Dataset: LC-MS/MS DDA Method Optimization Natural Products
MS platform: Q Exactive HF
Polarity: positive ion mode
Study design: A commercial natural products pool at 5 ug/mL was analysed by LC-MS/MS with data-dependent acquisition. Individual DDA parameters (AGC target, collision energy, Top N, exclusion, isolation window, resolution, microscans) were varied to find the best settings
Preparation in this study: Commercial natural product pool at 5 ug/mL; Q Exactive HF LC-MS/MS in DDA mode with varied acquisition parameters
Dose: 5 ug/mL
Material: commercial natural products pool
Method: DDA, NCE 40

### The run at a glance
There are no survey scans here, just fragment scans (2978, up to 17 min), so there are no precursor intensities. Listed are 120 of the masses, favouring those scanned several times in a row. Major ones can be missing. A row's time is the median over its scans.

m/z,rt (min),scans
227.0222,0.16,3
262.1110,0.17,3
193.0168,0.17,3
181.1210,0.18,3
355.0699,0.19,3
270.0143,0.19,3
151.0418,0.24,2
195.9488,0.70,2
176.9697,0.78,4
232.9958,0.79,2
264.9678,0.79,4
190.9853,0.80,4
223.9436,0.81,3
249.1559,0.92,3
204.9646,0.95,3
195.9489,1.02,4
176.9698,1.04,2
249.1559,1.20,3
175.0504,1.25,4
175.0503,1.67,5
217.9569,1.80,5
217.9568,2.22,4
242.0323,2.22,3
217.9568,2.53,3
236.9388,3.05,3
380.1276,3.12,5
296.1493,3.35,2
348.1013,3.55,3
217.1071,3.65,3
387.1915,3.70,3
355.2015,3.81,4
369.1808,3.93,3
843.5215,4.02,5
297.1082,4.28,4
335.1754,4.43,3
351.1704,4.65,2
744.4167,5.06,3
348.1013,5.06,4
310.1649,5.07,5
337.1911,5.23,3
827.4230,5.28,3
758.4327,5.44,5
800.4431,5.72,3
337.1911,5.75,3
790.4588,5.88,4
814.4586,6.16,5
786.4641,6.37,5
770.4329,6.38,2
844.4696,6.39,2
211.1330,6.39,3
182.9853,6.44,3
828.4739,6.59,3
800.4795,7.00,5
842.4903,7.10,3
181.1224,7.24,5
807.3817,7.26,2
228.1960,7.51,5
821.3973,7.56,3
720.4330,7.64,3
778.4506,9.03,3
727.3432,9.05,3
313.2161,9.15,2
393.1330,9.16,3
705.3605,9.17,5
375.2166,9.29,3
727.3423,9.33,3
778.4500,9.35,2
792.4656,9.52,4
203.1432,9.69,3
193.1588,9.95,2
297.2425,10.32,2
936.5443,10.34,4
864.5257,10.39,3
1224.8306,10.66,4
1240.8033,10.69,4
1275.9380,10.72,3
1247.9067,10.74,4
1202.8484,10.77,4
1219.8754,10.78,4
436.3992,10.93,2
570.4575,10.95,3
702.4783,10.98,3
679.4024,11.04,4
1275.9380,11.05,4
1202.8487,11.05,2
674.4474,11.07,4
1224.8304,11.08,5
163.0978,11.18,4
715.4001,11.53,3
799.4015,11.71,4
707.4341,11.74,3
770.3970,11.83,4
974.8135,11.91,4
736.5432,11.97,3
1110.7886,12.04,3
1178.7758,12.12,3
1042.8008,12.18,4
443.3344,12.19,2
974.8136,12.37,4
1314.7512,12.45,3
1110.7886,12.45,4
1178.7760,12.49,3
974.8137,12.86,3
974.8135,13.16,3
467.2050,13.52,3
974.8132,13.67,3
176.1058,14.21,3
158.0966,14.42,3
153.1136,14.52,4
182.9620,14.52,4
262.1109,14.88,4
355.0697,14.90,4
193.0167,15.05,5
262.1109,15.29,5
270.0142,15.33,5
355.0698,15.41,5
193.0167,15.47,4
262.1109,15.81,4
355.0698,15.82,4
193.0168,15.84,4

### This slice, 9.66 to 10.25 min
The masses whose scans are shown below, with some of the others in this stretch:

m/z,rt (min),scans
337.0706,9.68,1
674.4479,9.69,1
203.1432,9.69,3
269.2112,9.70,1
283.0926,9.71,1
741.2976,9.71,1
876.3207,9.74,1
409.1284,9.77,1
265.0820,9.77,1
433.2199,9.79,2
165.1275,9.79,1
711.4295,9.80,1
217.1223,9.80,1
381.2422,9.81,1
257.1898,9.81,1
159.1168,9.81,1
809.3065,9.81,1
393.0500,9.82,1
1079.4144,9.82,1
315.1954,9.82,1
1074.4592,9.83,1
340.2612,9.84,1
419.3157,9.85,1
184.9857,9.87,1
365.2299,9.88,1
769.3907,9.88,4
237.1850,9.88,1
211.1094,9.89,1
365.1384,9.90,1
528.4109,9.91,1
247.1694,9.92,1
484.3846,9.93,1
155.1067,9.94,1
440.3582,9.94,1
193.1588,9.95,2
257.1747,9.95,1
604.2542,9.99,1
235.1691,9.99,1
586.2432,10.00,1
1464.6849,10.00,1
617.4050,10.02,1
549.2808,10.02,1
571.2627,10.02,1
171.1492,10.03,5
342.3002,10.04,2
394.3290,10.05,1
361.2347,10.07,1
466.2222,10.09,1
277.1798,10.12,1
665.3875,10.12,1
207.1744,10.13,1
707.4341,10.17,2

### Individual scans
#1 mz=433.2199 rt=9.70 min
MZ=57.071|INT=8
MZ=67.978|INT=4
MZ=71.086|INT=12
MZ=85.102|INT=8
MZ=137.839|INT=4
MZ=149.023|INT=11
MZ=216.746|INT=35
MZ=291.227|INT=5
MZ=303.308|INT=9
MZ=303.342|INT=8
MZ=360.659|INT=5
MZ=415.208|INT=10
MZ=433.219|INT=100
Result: Tentative composition C22H34NaO7+.

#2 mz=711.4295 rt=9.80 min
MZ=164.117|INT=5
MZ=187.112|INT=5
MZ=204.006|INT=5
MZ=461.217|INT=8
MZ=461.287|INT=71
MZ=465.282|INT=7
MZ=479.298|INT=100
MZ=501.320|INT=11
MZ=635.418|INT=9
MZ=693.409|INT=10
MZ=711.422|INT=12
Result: Ion C36H64NaO12+, likely [M+Na]+ of C36H64O12; structure open. Class: Fatty Acyls.
Peak formulas, by exact mass:
- 711.422 = C36H64NaO12+ precursor
- 635.418 = C36H59O9+
- 501.320 = C28H46NaO6+
- 479.298 = C25H44NaO7+
- 465.282 = C24H42NaO7+
- 461.287 = C25H42NaO6+
- 187.112 = C13H15O+
Structure candidates for C36H64O12 [M+Na]+, most likely first:
- COC(C(C)C(=O)O)C(C)C1OC2(CCC(C)(C3CCC(C(C)O)(C4OC(C(O)C(C)CC(C)C(O)CO)CC4C)O3)O2)CC(O)C1C 9%
- CCC1(C2OC(C(O)C(C)CC(C)C(O)CO)CC2CO)CCC(C2(C)CCC3(CC(O)C(C)C(C(C)C(OC)C(C)C(=O)O)O3)O2)O1 7%
- not listed 84%

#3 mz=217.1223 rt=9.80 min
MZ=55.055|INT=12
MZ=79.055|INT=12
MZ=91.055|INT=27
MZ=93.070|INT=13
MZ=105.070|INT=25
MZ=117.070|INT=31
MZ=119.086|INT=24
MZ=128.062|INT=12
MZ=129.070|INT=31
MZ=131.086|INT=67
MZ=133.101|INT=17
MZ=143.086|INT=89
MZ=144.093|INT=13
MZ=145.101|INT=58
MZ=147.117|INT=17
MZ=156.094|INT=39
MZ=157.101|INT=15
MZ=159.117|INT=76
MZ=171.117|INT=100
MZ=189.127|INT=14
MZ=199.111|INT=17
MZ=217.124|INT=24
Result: Composition C14H17O2+; not identified further.
Peak formulas, by exact mass:
- 217.124 = C14H17O2+ precursor
- 199.111 = C14H15O+ loss of H2O
- 189.127 = C13H17O+ loss of CO
- 171.117 = C13H15+ loss of CH2O2
- 159.117 = C12H15+ loss of C2H2O2
- 157.101 = C12H13+ loss of C2H4O2
- 156.094 = C12H12+•
- 147.117 = C11H15+ loss of C3H2O2
- 145.101 = C11H13+ loss of C3H4O2
- 144.093 = C11H12+•
- 143.086 = C11H11+ loss of C3H6O2
- 133.101 = C10H13+ loss of C4H4O2
- 131.086 = C10H11+ loss of C4H6O2
- 129.070 = C10H9+ loss of C4H8O2
- 128.062 = C10H8+•
- 119.086 = C9H11+ loss of C5H6O2
- 117.070 = C9H9+ loss of C5H8O2
- 105.070 = C8H9+ loss of C6H8O2
- 93.070 = C7H9+ loss of C7H8O2
- 91.055 = C7H7+ loss of C7H10O2
- 79.055 = C6H7+ loss of C8H10O2
- 55.055 = C4H7+ loss of C10H10O2

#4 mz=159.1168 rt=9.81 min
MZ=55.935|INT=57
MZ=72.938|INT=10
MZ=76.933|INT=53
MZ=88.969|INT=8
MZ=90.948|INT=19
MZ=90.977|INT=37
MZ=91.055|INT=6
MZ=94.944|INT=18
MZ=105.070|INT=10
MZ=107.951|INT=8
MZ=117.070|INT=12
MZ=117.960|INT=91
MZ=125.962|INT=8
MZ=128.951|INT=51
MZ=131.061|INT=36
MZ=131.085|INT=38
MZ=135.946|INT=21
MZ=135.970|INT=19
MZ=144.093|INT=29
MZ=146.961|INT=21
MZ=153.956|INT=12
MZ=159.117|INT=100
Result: Composition C12H15+; not identified further. May be an in-source fragment. Some main peaks are unassigned, so the spectrum may be mixed.

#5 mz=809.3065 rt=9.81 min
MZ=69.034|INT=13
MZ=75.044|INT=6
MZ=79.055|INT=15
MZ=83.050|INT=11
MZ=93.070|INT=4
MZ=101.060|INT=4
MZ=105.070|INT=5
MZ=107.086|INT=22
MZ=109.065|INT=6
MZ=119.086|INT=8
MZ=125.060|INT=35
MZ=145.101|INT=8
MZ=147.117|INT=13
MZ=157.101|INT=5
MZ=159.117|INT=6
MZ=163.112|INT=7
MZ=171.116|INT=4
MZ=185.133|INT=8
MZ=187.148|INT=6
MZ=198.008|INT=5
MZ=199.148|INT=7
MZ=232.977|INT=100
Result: [M+H]+ of C41H54Cl2O12; a weak lead is CCc1c(Cl)c(O)c(Cl)c(O)c1C(=O)OC1C(C)OC(OCC2=CC=CCC(O)C(C)=CC(CC)C=C(C)C=C(C)C3CC(OC2=O)C(C)O3)C(OC)C1O or something close to it.
Peak formulas, by exact mass:
- 232.977 = C9H7Cl2O3+
- 199.148 = C15H19+
- 187.148 = C14H19+
- 185.133 = C14H17+
- 171.116 = C13H15+
- 163.112 = C11H15O+
- 159.117 = C12H15+
- 157.101 = C12H13+
- 147.117 = C11H15+
- 145.101 = C11H13+
- 125.060 = C7H9O2+
- 119.086 = C9H11+
- 109.065 = C7H9O+
- 107.086 = C8H11+
- 105.070 = C8H9+
- 93.070 = C7H9+
- 83.050 = C5H7O+
- 79.055 = C6H7+
- 75.044 = C3H7O2+
- 69.034 = C4H5O+

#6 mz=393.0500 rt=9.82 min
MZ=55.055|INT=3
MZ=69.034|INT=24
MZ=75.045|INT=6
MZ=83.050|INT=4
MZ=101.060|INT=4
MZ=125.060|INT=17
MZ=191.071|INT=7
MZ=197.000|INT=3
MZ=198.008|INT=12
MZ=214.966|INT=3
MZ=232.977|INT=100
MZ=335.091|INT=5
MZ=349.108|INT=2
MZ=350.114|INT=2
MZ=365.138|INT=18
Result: Ion C16H19Cl2O7+, likely [M+H]+ of C16H18Cl2O7; structure open.
Peak formulas, by exact mass:
- 232.977 = C9H7Cl2O3+ loss of C7H12O4
- 198.008 = C9H7ClO3+•
- 191.071 = C11H11O3+
- 125.060 = C7H9O2+
- 83.050 = C5H7O+
- 75.045 = C3H7O2+
- 69.034 = C4H5O+
Structure candidates for C16H20Cl2O8 [M+H-H2O]+, most likely first:
- CCc1c(Cl)c(O)c(Cl)c(O)c1C(=O)OC1C(C)OC(O)C(OC)C1O 9%
- CCc1c(Cl)c(O)c(Cl)c(O)c1C(=O)OC1C(O)C(C)OC(O)C1OC 5%
- not listed 86%

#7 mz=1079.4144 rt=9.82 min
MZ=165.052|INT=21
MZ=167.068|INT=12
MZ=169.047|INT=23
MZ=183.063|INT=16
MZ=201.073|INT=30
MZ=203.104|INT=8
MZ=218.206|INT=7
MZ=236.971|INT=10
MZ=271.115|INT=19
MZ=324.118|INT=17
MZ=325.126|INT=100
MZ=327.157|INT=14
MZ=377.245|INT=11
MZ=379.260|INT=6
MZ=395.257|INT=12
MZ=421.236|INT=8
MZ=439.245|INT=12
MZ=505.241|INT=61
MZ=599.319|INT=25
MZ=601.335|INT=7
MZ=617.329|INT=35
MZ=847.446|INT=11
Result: [M+Na]+ of C52H74Cl2O18; a weak lead is CCc1c(Cl)c(O)c(Cl)c(O)c1C(=O)OC1C(C)OC(OCC2=CC=CCC(O)C(C)=CC(CC)C(OC3OC(C)(C)C(O)C(OC(=O)C(C)C)C3O)C(C)=CC(C)=CCC(C(C)O)OC2=O)C(OC)C1O or something close to it.
Peak formulas, by exact mass:
- 325.126 = C14H22NaO7+
- 324.118 = C14H21NaO7+•
- 271.115 = C11H20NaO6+
- 203.104 = C11H16NaO2+
- 201.073 = C7H14NaO5+
- 183.063 = C7H12NaO4+
- 169.047 = C6H10NaO4+
- 167.068 = C7H12NaO3+
- 165.052 = C7H10NaO3+

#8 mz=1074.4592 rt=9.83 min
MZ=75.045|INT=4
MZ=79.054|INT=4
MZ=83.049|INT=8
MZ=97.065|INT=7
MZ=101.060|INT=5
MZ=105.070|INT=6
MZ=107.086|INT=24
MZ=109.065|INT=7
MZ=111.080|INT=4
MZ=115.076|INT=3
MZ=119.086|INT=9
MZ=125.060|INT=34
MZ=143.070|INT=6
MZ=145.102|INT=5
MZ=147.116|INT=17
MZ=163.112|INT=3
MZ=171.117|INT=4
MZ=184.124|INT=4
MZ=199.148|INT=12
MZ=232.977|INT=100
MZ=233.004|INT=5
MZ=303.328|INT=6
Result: Comes out with scan 7, and the two masses fit one molecule, C52H74Cl2O18, as [M+Na]+ there and [M+NH4]+ here. Going by this scan only: Neutral formula C52H74Cl2O18 ([M+NH4]+); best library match Fidaxomicin, SMILES CCc1c(Cl)c(O)c(Cl)c(O)c1C(=O)OC1C(C)OC(OCC2=CC=CCC(O)C(C)=CC(CC)C(OC3OC(C)(C)C(OC(=O)C(C)C)C(O)C3O)C(C)=CC(C)=CCC(C(C)O)OC2=O)C(OC)C1O. Regioisomers cannot be ruled out by MS2.
Peak formulas, by exact mass:
- 232.977 = C9H7Cl2O3+
- 199.148 = C15H19+
- 171.117 = C13H15+
- 163.112 = C11H15O+
- 147.116 = C11H15+
- 145.102 = C11H13+
- 143.070 = C7H11O3+
- 125.060 = C7H9O2+
- 119.086 = C9H11+
- 115.076 = C6H11O2+
- 111.080 = C7H11O+
- 109.065 = C7H9O+
- 107.086 = C8H11+
- 105.070 = C8H9+
- 101.060 = C5H9O2+
- 97.065 = C6H9O+
- 83.049 = C5H7O+
- 79.054 = C6H7+
- 75.045 = C3H7O2+

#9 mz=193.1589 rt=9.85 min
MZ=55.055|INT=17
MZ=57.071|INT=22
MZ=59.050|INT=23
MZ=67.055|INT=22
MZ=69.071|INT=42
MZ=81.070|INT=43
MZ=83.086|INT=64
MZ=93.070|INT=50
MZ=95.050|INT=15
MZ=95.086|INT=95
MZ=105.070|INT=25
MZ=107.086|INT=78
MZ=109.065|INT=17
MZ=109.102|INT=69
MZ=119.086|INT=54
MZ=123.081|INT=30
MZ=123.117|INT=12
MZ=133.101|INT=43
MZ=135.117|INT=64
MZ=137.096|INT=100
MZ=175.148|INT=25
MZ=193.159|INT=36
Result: Ion C13H21O+, likely [M+H]+ of C13H20O; structure open.
Peak formulas, by exact mass:
- 193.159 = C13H21O+ precursor
- 175.148 = C13H19+ loss of H2O
- 137.096 = C9H13O+ loss of C4H8
- 135.117 = C10H15+ loss of C3H6O
- 133.101 = C10H13+ loss of C3H8O
- 123.117 = C9H15+ loss of C4H6O
- 123.081 = C8H11O+ loss of C5H10
- 119.086 = C9H11+ loss of C4H10O
- 109.102 = C8H13+ loss of C5H8O
- 109.065 = C7H9O+ loss of C6H12
- 107.086 = C8H11+ loss of C5H10O
- 105.070 = C8H9+ loss of C5H12O
- 95.086 = C7H11+ loss of C6H10O
- 95.050 = C6H7O+ loss of C7H14
- 93.070 = C7H9+ loss of C6H12O
- 83.086 = C6H11+ loss of C7H10O
- 81.070 = C6H9+ loss of C7H12O
- 69.071 = C5H9+ loss of C8H12O
- 67.055 = C5H7+ loss of C8H14O
- 59.050 = C3H7O+ loss of C10H14
- 57.071 = C4H9+ loss of C9H12O
- 55.055 = C4H7+ loss of C9H14O
Structure candidates for C13H20O [M+H]+, most likely first:
- beta-ionone, CC(=O)C=CC1=C(C)CCCC1(C)C 29%
- 2-methyl-3-(2,6,6-trimethylcyclohex-2-en-1-yl)prop-2-enal, CC(C=O)=CC1C(C)=CCCC1(C)C 4%
- 3a,6-dimethyl-6a-propan-2-yl-3,4-dihydro-1H-pentalen-2-one, CC1=CCC2(C)CC(=O)CC12C(C)C 4%
- CC(C)=C1CCC2(C)CC(=O)CC12C 3%
- not listed 60%

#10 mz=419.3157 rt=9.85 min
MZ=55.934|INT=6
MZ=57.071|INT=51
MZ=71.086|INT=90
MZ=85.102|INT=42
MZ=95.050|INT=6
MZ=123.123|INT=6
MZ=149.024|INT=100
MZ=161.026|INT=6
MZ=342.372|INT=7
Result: Ion C26H43O4+, likely [M+H]+ of C26H42O4; structure open.
Peak formulas, by exact mass:
- 149.024 = C8H5O3+
- 95.050 = C6H7O+
- 85.102 = C6H13+
- 71.086 = C5H11+
- 57.071 = C4H9+

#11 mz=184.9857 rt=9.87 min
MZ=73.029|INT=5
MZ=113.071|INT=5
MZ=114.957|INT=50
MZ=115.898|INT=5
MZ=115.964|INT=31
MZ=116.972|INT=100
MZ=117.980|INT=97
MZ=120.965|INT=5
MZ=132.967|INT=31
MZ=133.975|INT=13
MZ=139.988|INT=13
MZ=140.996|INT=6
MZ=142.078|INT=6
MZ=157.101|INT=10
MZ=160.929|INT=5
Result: Reads as inorganic or metal-containing ion.

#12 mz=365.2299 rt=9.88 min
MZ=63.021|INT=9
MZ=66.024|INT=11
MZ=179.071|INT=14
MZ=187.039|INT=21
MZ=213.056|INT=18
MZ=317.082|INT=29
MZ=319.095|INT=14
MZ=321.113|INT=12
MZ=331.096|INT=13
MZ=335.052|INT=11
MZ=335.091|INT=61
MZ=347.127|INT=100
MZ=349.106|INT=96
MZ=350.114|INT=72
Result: Tentative composition C19H34NaO5+. Another ion of the same compound would help confirm this.

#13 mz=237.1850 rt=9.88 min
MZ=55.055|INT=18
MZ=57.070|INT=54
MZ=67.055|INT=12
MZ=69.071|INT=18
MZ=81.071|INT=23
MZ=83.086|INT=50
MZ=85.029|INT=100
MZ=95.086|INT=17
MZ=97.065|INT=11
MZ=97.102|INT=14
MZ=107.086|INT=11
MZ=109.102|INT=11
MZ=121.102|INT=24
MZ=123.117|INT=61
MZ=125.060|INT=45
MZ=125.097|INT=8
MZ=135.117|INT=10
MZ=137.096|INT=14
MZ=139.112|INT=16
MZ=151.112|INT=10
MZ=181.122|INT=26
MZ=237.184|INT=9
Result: Ion C15H25O2+, likely [M+H]+ of C15H24O2; structure open.
Peak formulas, by exact mass:
- 237.184 = C15H25O2+ precursor
- 181.122 = C11H17O2+ loss of C4H8
- 151.112 = C10H15O+ loss of C5H10O
- 139.112 = C9H15O+ loss of C6H10O
- 137.096 = C9H13O+ loss of C6H12O
- 135.117 = C10H15+ loss of C5H10O2
- 125.097 = C8H13O+ loss of C7H12O
- 125.060 = C7H9O2+ loss of C8H16
- 123.117 = C9H15+ loss of C6H10O2
- 121.102 = C9H13+ loss of C6H12O2
- 109.102 = C8H13+ loss of C7H12O2
- 107.086 = C8H11+ loss of C7H14O2
- 97.102 = C7H13+ loss of C8H12O2
- 97.065 = C6H9O+ loss of C9H16O
- 95.086 = C7H11+ loss of C8H14O2
- 85.029 = C4H5O2+ loss of C11H20
- 83.086 = C6H11+ loss of C9H14O2
- 81.071 = C6H9+ loss of C9H16O2
- 69.071 = C5H9+ loss of C10H16O2
- 67.055 = C5H7+ loss of C10H18O2
- 57.070 = C4H9+ loss of C11H16O2
- 55.055 = C4H7+ loss of C11H18O2

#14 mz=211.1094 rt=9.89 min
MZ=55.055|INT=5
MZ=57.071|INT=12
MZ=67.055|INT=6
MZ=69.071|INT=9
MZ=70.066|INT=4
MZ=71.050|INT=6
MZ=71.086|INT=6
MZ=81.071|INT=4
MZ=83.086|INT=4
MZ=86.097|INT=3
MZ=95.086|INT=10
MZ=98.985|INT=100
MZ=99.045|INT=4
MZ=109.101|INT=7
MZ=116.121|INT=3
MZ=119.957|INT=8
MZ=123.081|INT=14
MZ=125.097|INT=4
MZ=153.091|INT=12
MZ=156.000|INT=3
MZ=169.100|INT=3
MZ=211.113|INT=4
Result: Tentative composition C8H20O4P+.
Peak formulas, by exact mass:
- 125.097 = C8H13O+
- 123.081 = C8H11O+
- 109.101 = C8H13+
- 98.985 = H4O4P+ loss of C8H16
- 95.086 = C7H11+
- 83.086 = C6H11+
- 81.071 = C6H9+
- 71.086 = C5H11+ loss of C3H9O4P
- 71.050 = C4H7O+
- 69.071 = C5H9+
- 67.055 = C5H7+
- 57.071 = C4H9+ loss of C4H11O4P
- 55.055 = C4H7+

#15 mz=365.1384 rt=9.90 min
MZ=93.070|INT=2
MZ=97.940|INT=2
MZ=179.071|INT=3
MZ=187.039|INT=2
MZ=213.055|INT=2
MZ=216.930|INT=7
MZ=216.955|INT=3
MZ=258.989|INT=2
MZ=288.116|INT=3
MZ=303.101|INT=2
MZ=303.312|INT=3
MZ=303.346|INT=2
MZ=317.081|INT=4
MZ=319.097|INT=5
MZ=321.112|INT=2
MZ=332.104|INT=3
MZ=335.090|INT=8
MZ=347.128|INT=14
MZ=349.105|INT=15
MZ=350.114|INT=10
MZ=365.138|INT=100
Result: Composition C22H21O5+; not identified further. May be an in-source fragment.

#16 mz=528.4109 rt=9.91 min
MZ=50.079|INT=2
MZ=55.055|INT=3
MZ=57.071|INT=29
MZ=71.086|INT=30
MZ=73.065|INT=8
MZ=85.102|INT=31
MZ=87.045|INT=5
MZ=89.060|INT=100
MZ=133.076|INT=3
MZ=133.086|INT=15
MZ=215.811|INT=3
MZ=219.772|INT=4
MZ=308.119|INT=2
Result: [M+NH4]+ of C26H54O9; a weak lead is CCCCCCCCCCOCCOCCOCCOCCOCCOCCOCCOCCO or something close to it.
Peak formulas, by exact mass:
- 133.086 = C6H13O3+
- 89.060 = C4H9O2+
- 87.045 = C4H7O2+
- 85.102 = C6H13+
- 73.065 = C4H9O+
- 71.086 = C5H11+
- 57.071 = C4H9+

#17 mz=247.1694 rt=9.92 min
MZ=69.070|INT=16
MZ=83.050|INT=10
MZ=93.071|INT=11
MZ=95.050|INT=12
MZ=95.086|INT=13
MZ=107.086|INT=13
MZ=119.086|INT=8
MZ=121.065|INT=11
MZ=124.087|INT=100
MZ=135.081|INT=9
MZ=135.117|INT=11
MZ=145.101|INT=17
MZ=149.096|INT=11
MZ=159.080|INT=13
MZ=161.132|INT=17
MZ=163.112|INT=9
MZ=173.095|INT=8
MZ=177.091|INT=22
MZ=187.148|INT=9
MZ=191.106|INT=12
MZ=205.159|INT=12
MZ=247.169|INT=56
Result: Composition C16H23O2+; not identified further.
Peak formulas, by exact mass:
- 247.169 = C16H23O2+ precursor
- 205.159 = C14H21O+ loss of C2H2O
- 191.106 = C12H15O2+ loss of C4H8
- 187.148 = C14H19+ loss of C2H4O2
- 177.091 = C11H13O2+ loss of C5H10
- 163.112 = C11H15O+ loss of C5H8O
- 161.132 = C12H17+ loss of C4H6O2
- 159.080 = C11H11O+ loss of C5H12O
- 149.096 = C10H13O+ loss of C6H10O
- 145.101 = C11H13+ loss of C5H10O2
- 135.117 = C10H15+ loss of C6H8O2
- 135.081 = C9H11O+ loss of C7H12O
- 121.065 = C8H9O+ loss of C8H14O
- 119.086 = C9H11+ loss of C7H12O2
- 107.086 = C8H11+ loss of C8H12O2
- 95.086 = C7H11+ loss of C9H12O2
- 95.050 = C6H7O+ loss of C10H16O
- 93.071 = C7H9+ loss of C9H14O2
- 83.050 = C5H7O+ loss of C11H16O
- 69.070 = C5H9+ loss of C11H14O2

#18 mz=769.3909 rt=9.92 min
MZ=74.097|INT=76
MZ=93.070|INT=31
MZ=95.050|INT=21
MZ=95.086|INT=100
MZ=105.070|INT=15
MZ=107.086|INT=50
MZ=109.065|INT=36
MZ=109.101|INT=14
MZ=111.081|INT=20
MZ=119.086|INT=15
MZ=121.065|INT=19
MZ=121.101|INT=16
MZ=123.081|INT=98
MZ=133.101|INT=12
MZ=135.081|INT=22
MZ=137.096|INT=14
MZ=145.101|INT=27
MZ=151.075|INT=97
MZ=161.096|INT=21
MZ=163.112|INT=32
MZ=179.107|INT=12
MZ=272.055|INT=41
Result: Ion C41H57N2O12+, likely [M+H]+ of C41H56N2O12; structure open.
Peak formulas, by exact mass:
- 272.055 = C14H10NO5+
- 179.107 = C11H15O2+
- 163.112 = C11H15O+
- 161.096 = C11H13O+
- 151.075 = C9H11O2+
- 145.101 = C11H13+
- 137.096 = C9H13O+
- 135.081 = C9H11O+
- 133.101 = C10H13+
- 123.081 = C8H11O+
- 121.101 = C9H13+
- 121.065 = C8H9O+
- 119.086 = C9H11+
- 111.081 = C7H11O+
- 109.101 = C8H13+
- 109.065 = C7H9O+
- 107.086 = C8H11+
- 105.070 = C8H9+
- 95.086 = C7H11+
- 95.050 = C6H7O+
- 93.070 = C7H9+
- 74.097 = C4H12N+
Structure candidates for C41H56N2O12 [M+H]+, most likely first:
- CCN(CC)C(=O)COc1cc2c(O)c3c(O)c(C)c4c(c13)C(=O)C(C)(OC=CC(OC)C(C)C(O)C(C)C(O)C(C)C(O)C(C)C=CC=C(C)C(=O)N2)O4 29%
- CCCNCc1c2c(O)c3c(O)c(C)c4c(c3c1O)C(=O)C(C)(OC=CC(OC)C(C)C(OC(C)=O)C(C)C(O)C(C)C(O)C(C)C=CC=C(C)C(=O)N2)O4 7%
- not listed 64%

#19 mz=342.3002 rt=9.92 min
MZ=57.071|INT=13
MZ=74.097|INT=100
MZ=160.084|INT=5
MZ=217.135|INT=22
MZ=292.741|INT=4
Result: Composition C20H40NO3+; not identified further.
Peak formulas, by exact mass:
- 74.097 = C4H12N+
- 57.071 = C4H9+

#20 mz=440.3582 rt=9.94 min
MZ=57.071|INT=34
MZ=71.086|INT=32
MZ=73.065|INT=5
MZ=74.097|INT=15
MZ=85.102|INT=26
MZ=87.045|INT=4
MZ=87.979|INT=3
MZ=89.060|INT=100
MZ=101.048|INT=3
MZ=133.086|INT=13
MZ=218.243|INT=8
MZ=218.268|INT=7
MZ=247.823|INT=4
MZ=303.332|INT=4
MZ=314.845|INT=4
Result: [M+NH4]+ of C22H46O7; a weak lead is CCCCCCCCCCOCCOCCOCCOCCOCCOCCO or something close to it.
Peak formulas, by exact mass:
- 133.086 = C6H13O3+
- 89.060 = C4H9O2+
- 87.045 = C4H7O2+
- 85.102 = C6H13+
- 73.065 = C4H9O+
- 71.086 = C5H11+
- 57.071 = C4H9+

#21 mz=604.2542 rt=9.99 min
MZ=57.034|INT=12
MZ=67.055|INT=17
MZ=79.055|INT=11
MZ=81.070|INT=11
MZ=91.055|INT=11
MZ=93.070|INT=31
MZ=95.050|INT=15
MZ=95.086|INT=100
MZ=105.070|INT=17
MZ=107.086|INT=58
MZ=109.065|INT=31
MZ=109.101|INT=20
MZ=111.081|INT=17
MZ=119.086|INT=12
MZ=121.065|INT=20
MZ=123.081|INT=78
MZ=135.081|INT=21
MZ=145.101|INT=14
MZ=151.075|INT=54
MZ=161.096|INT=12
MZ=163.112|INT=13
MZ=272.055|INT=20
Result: Tentative composition C34H38NO9+.
Peak formulas, by exact mass:
- 272.055 = C14H10NO5+
- 163.112 = C11H15O+
- 161.096 = C11H13O+
- 151.075 = C9H11O2+
- 145.101 = C11H13+
- 135.081 = C9H11O+
- 123.081 = C8H11O+
- 121.065 = C8H9O+
- 119.086 = C9H11+
- 111.081 = C7H11O+
- 109.101 = C8H13+
- 109.065 = C7H9O+
- 107.086 = C8H11+
- 105.070 = C8H9+
- 95.086 = C7H11+
- 95.050 = C6H7O+
- 93.070 = C7H9+
- 91.055 = C7H7+
- 81.070 = C6H9+
- 79.055 = C6H7+
- 67.055 = C5H7+
- 57.034 = C3H5O+
Structure candidates for C34H41NO11 [M+H-2H2O]+, most likely first:
- Demethyl-desacetyl-rifamycin S, CC1=CC=CC(C)C(O)C(C)C(O)C(C)C(O)C(C)C(O)C=COC2(C)Oc3c(C)c(O)c4c(c3C2=O)C(=O)C=C(NC1=O)C4=O 10%
- not listed 90%

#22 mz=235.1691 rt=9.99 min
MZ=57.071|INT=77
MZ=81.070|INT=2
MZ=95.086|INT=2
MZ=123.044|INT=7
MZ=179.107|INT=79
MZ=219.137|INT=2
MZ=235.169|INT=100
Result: Tentatively 3,5-Ditert-butyl-4-hydroxybenzaldehyde, CC(C)(C)c1cc(C=O)cc(C(C)(C)C)c1O (C15H22O2, [M+H]+).
Peak formulas, by exact mass:
- 235.169 = C15H23O2+ precursor
- 179.107 = C11H15O2+ loss of C4H8
- 123.044 = C7H7O2+ loss of C8H16
- 57.071 = C4H9+ loss of C11H14O2
Structure candidates for C15H22O2 [M+H]+, most likely first:
- 3,5-Ditert-butyl-4-hydroxybenzaldehyde, CC(C)(C)c1cc(C=O)cc(C(C)(C)C)c1O 59%
- 3,5-Di-tert-butylsalicylaldehyde, CC(C)(C)c1cc(C=O)c(O)c(C(C)(C)C)c1 6%
- not listed 35%

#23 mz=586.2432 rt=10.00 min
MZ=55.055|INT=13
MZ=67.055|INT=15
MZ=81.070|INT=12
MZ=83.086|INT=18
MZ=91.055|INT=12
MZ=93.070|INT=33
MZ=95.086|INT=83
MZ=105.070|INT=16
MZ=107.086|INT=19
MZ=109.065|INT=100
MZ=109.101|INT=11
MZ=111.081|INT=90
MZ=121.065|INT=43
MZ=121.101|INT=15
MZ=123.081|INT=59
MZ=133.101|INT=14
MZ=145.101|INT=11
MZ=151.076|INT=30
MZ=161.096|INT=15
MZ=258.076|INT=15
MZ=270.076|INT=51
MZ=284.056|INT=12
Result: Tentative formulas, best first: C34H36NO8+ 0.70; C26H40N3O10S+ 0.10. Top candidate: [M+H]+ of C34H35NO8. Assuming C34H36NO8+: peaks explained: 284.056 C15H10NO5+, 270.076 C15H12NO4+, 258.076 C14H12NO4+, 161.096 C11H13O+, 151.076 C9H11O2+, 145.101 C11H13+, 133.101 C10H13+, 123.081 C8H11O+, 121.101 C9H13+, 121.065 C8H9O+, 111.081 C7H11O+, 109.101 C8H13+, 109.065 C7H9O+, 107.086 C8H11+, 105.070 C8H9+, 95.086 C7H11+, 93.070 C7H9+, 91.055 C7H7+, 83.086 C6H11+, 81.070 C6H9+, 67.055 C5H7+, 55.055 C4H7+.

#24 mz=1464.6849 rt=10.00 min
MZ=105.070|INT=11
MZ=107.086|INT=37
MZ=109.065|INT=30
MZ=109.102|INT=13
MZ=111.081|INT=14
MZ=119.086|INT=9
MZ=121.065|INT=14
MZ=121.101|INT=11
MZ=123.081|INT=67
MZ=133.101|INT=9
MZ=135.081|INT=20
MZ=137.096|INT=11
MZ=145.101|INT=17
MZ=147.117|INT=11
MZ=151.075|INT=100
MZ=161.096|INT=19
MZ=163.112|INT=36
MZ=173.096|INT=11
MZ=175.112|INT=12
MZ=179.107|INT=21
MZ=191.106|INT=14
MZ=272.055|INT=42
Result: Low-mass fragments fit 173.096 C12H13O+, 163.112 C11H15O+, 161.096 C11H13O+, 147.117 C11H15+, 145.101 C11H13+, 137.096 C9H13O+, 135.081 C9H11O+, 133.101 C10H13+, 123.081 C8H11O+, 121.101 C9H13+, 121.065 C8H9O+, 119.086 C9H11+, 111.081 C7H11O+, 109.102 C8H13+, 109.065 C7H9O+, 107.086 C8H11+, 105.070 C8H9+.

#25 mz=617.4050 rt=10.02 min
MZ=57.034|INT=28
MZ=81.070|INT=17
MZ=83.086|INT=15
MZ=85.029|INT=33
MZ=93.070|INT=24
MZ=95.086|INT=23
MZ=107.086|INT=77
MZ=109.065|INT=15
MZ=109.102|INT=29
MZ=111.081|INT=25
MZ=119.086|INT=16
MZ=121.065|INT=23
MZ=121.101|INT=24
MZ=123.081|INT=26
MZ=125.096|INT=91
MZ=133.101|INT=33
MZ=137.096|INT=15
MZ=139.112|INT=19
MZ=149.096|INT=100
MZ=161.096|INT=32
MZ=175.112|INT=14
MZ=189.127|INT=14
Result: Tentative composition C36H57O8+.
Peak formulas, by exact mass:
- 175.112 = C12H15O+
- 161.096 = C11H13O+
- 149.096 = C10H13O+
- 139.112 = C9H15O+
- 137.096 = C9H13O+
- 133.101 = C10H13+
- 125.096 = C8H13O+
- 123.081 = C8H11O+
- 121.101 = C9H13+
- 121.065 = C8H9O+
- 119.086 = C9H11+
- 111.081 = C7H11O+
- 109.102 = C8H13+
- 109.065 = C7H9O+
- 107.086 = C8H11+
- 95.086 = C7H11+
- 93.070 = C7H9+
- 85.029 = C4H5O2+
- 83.086 = C6H11+
- 81.070 = C6H9+
- 57.034 = C3H5O+

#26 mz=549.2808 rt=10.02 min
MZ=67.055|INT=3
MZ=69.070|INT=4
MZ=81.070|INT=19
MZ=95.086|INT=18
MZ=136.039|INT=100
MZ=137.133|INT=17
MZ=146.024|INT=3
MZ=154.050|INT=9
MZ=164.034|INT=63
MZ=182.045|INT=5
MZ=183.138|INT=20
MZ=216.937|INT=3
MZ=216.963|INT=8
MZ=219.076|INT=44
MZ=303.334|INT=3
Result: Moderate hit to Antimycin A, CCCCCCC1C(=O)OC(C)C(NC(=O)c2cccc(NC=O)c2O)C(=O)OC(C)C1OC(=O)CC(C)C; C28H40N2O9 as [M+H]+. The formula is firmer than the structure.
Peak formulas, by exact mass:
- 219.076 = C11H11N2O3+
- 183.138 = C11H19O2+
- 182.045 = C8H8NO4+
- 164.034 = C8H6NO3+
- 154.050 = C7H8NO3+
- 137.133 = C10H17+
- 136.039 = C7H6NO2+
- 95.086 = C7H11+
- 81.070 = C6H9+

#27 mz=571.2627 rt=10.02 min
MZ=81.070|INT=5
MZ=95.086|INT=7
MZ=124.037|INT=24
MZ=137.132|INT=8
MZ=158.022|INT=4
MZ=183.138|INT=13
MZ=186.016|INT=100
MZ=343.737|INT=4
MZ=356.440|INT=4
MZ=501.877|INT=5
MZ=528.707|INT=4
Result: Elutes with scan 26, and the two masses fit one molecule, C28H40N2O9, as [M+H]+ there and [M+Na]+ here. Tentatively Antimycin A, CCCCCCC1C(=O)OC(C)C(NC(=O)c2cccc(NC=O)c2O)C(=O)OC(C)C1OC(=O)CC(C)C (C28H40N2O9, [M+Na]+).
Peak formulas, by exact mass:
- 186.016 = C8H5NNaO3+
- 183.138 = C11H19O2+
- 158.022 = C7H5NNaO2+
- 137.132 = C10H17+
- 124.037 = C4H7NNaO2+
- 95.086 = C7H11+
- 81.070 = C6H9+
Structure candidates for C28H40N2O9 [M+Na]+, most likely first:
- Antimycin A, CCCCCCC1C(=O)OC(C)C(NC(=O)c2cccc(NC=O)c2O)C(=O)OC(C)C1OC(=O)CC(C)C 59%
- Antimycin A1a, CCCCCCC1C(=O)OC(C)C(NC(=O)c2cccc(NC=O)c2O)C(=O)OC(C)C1OC(=O)C(C)CC 14%
- CCCCCCC1C(=O)OC(C)C(NC(=O)c2cccc(NC=O)c2O)C(=O)OC(C)C1C(C)(CC)C(=O)O 3%
- not listed 24%

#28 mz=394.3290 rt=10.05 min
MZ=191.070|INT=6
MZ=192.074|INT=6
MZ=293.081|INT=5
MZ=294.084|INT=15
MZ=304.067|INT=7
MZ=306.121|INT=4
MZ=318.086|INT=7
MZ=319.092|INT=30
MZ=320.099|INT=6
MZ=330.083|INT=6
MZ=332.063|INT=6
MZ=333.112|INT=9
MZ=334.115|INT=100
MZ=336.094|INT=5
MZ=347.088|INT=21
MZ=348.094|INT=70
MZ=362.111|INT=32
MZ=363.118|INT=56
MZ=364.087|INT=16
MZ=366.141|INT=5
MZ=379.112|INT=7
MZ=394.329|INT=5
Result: Composition C22H45NNaO3+; not identified further. Another ion of the same compound would help confirm this. Some main peaks are unassigned, so the spectrum may be mixed.

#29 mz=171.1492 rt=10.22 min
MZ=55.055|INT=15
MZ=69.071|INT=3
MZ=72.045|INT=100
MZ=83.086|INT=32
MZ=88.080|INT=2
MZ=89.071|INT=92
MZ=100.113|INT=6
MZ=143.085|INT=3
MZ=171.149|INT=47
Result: Ion C9H19N2O+, likely [M+H]+ of C9H18N2O; structure open.
Peak formulas, by exact mass:
- 171.149 = C9H19N2O+ precursor
- 100.113 = C6H14N+ loss of C3H5NO
- 89.071 = C3H9N2O+ loss of C6H10
- 83.086 = C6H11+ loss of C3H8N2O
- 72.045 = C3H6NO+ loss of C6H13N
- 55.055 = C4H7+ loss of C5H12N2O
Structure candidates for C9H18N2O [M+H]+, most likely first:
- 3-Cyclohexyl-1,1-dimethylurea, CN(C)C(=O)NC1CCCCC1 15%
- not listed 85%

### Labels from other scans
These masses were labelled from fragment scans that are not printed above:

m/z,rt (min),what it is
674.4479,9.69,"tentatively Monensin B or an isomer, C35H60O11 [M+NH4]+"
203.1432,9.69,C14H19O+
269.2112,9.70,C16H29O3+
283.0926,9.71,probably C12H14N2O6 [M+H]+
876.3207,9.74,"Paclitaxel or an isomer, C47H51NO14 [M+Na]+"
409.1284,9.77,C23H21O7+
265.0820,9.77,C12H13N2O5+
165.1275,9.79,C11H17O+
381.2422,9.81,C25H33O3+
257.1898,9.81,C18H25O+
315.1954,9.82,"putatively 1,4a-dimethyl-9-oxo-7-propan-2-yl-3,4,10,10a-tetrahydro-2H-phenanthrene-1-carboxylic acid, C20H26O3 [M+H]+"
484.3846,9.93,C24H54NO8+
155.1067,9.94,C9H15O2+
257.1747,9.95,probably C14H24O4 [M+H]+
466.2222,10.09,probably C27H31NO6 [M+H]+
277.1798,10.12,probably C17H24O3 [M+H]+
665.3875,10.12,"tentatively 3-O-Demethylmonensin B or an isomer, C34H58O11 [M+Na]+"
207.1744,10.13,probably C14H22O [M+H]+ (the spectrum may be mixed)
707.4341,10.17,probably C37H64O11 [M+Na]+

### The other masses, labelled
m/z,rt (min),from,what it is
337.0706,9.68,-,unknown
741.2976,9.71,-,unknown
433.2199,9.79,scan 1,tentatively C22H34NaO7+
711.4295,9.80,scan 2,probably C36H64O12 [M+Na]+
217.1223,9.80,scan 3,C14H17O2+
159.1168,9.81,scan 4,probably C12H15+ (the spectrum may be mixed)
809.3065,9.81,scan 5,"tentatively CCc1c(Cl)c(O)c(Cl)c(O)c1C(=O)OC1C(C)OC(OCC2=CC=CCC(O)C(C)=CC(CC)C=C(C)C=C(C)C3CC(OC2=O)C(C)O3)C(OC)C1O or an isomer, C41H54Cl2O12 [M+H]+"
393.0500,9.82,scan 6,probably C16H18Cl2O7 [M+H]+
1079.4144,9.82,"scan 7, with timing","tentatively CCc1c(Cl)c(O)c(Cl)c(O)c1C(=O)OC1C(C)OC(OCC2=CC=CCC(O)C(C)=CC(CC)C(OC3OC(C)(C)C(O)C(OC(=O)C(C)C)C3O)C(C)=CC(C)=CCC(C(C)O)OC2=O)C(OC)C1O or an isomer, C52H74Cl2O18 [M+Na]+, though it may just be [M+Na]+ of the molecule that gives 1074.4592 (putatively Fidaxomicin or an isomer)"
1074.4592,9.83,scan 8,"putatively Fidaxomicin or an isomer, C52H74Cl2O18 [M+NH4]+"
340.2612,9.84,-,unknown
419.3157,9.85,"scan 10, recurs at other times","probably C26H42O4 [M+H]+ (perhaps background, or a peak's tail)"
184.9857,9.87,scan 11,probably an inorganic or metal-containing ion
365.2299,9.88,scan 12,tentatively C19H34NaO5+
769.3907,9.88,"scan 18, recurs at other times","probably C41H56N2O12 [M+H]+ (perhaps background, or a peak's tail)"
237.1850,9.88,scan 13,probably C15H24O2 [M+H]+
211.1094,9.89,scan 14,tentatively C8H20O4P+
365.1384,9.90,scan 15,probably C22H21O5+
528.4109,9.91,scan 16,"tentatively CCCCCCCCCCOCCOCCOCCOCCOCCOCCOCCOCCO or an isomer, C26H54O9 [M+NH4]+, usually a lab contaminant"
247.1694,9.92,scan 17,C16H23O2+
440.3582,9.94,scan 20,"tentatively CCCCCCCCCCOCCOCCOCCOCCOCCOCCO or an isomer, C22H46O7 [M+NH4]+, usually a lab contaminant"
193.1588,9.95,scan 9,probably C13H20O [M+H]+
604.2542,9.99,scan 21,tentatively C34H38NO9+
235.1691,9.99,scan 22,"tentatively 3,5-Ditert-butyl-4-hydroxybenzaldehyde, C15H22O2 [M+H]+, usually a lab contaminant"
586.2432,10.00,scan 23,unknown
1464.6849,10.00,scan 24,unknown
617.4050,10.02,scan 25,tentatively C36H57O8+
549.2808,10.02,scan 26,"tentatively Antimycin A or an isomer, C28H40N2O9 [M+H]+"
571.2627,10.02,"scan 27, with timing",probably [M+Na]+ of the molecule that gives 549.2808 (tentatively Antimycin A or an isomer)
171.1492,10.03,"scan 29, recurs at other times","probably C9H18N2O [M+H]+ (perhaps background, or a peak's tail)"
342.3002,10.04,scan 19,C20H40NO3+
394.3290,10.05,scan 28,probably C22H45NNaO3+ (the spectrum may be mixed)
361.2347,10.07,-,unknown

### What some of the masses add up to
- At 10.02 min, 2 masses probably come from one molecule, tentatively Antimycin A or an isomer (C28H40N2O9): 549.2808 [M+H]+ and 571.2627 [M+Na]+.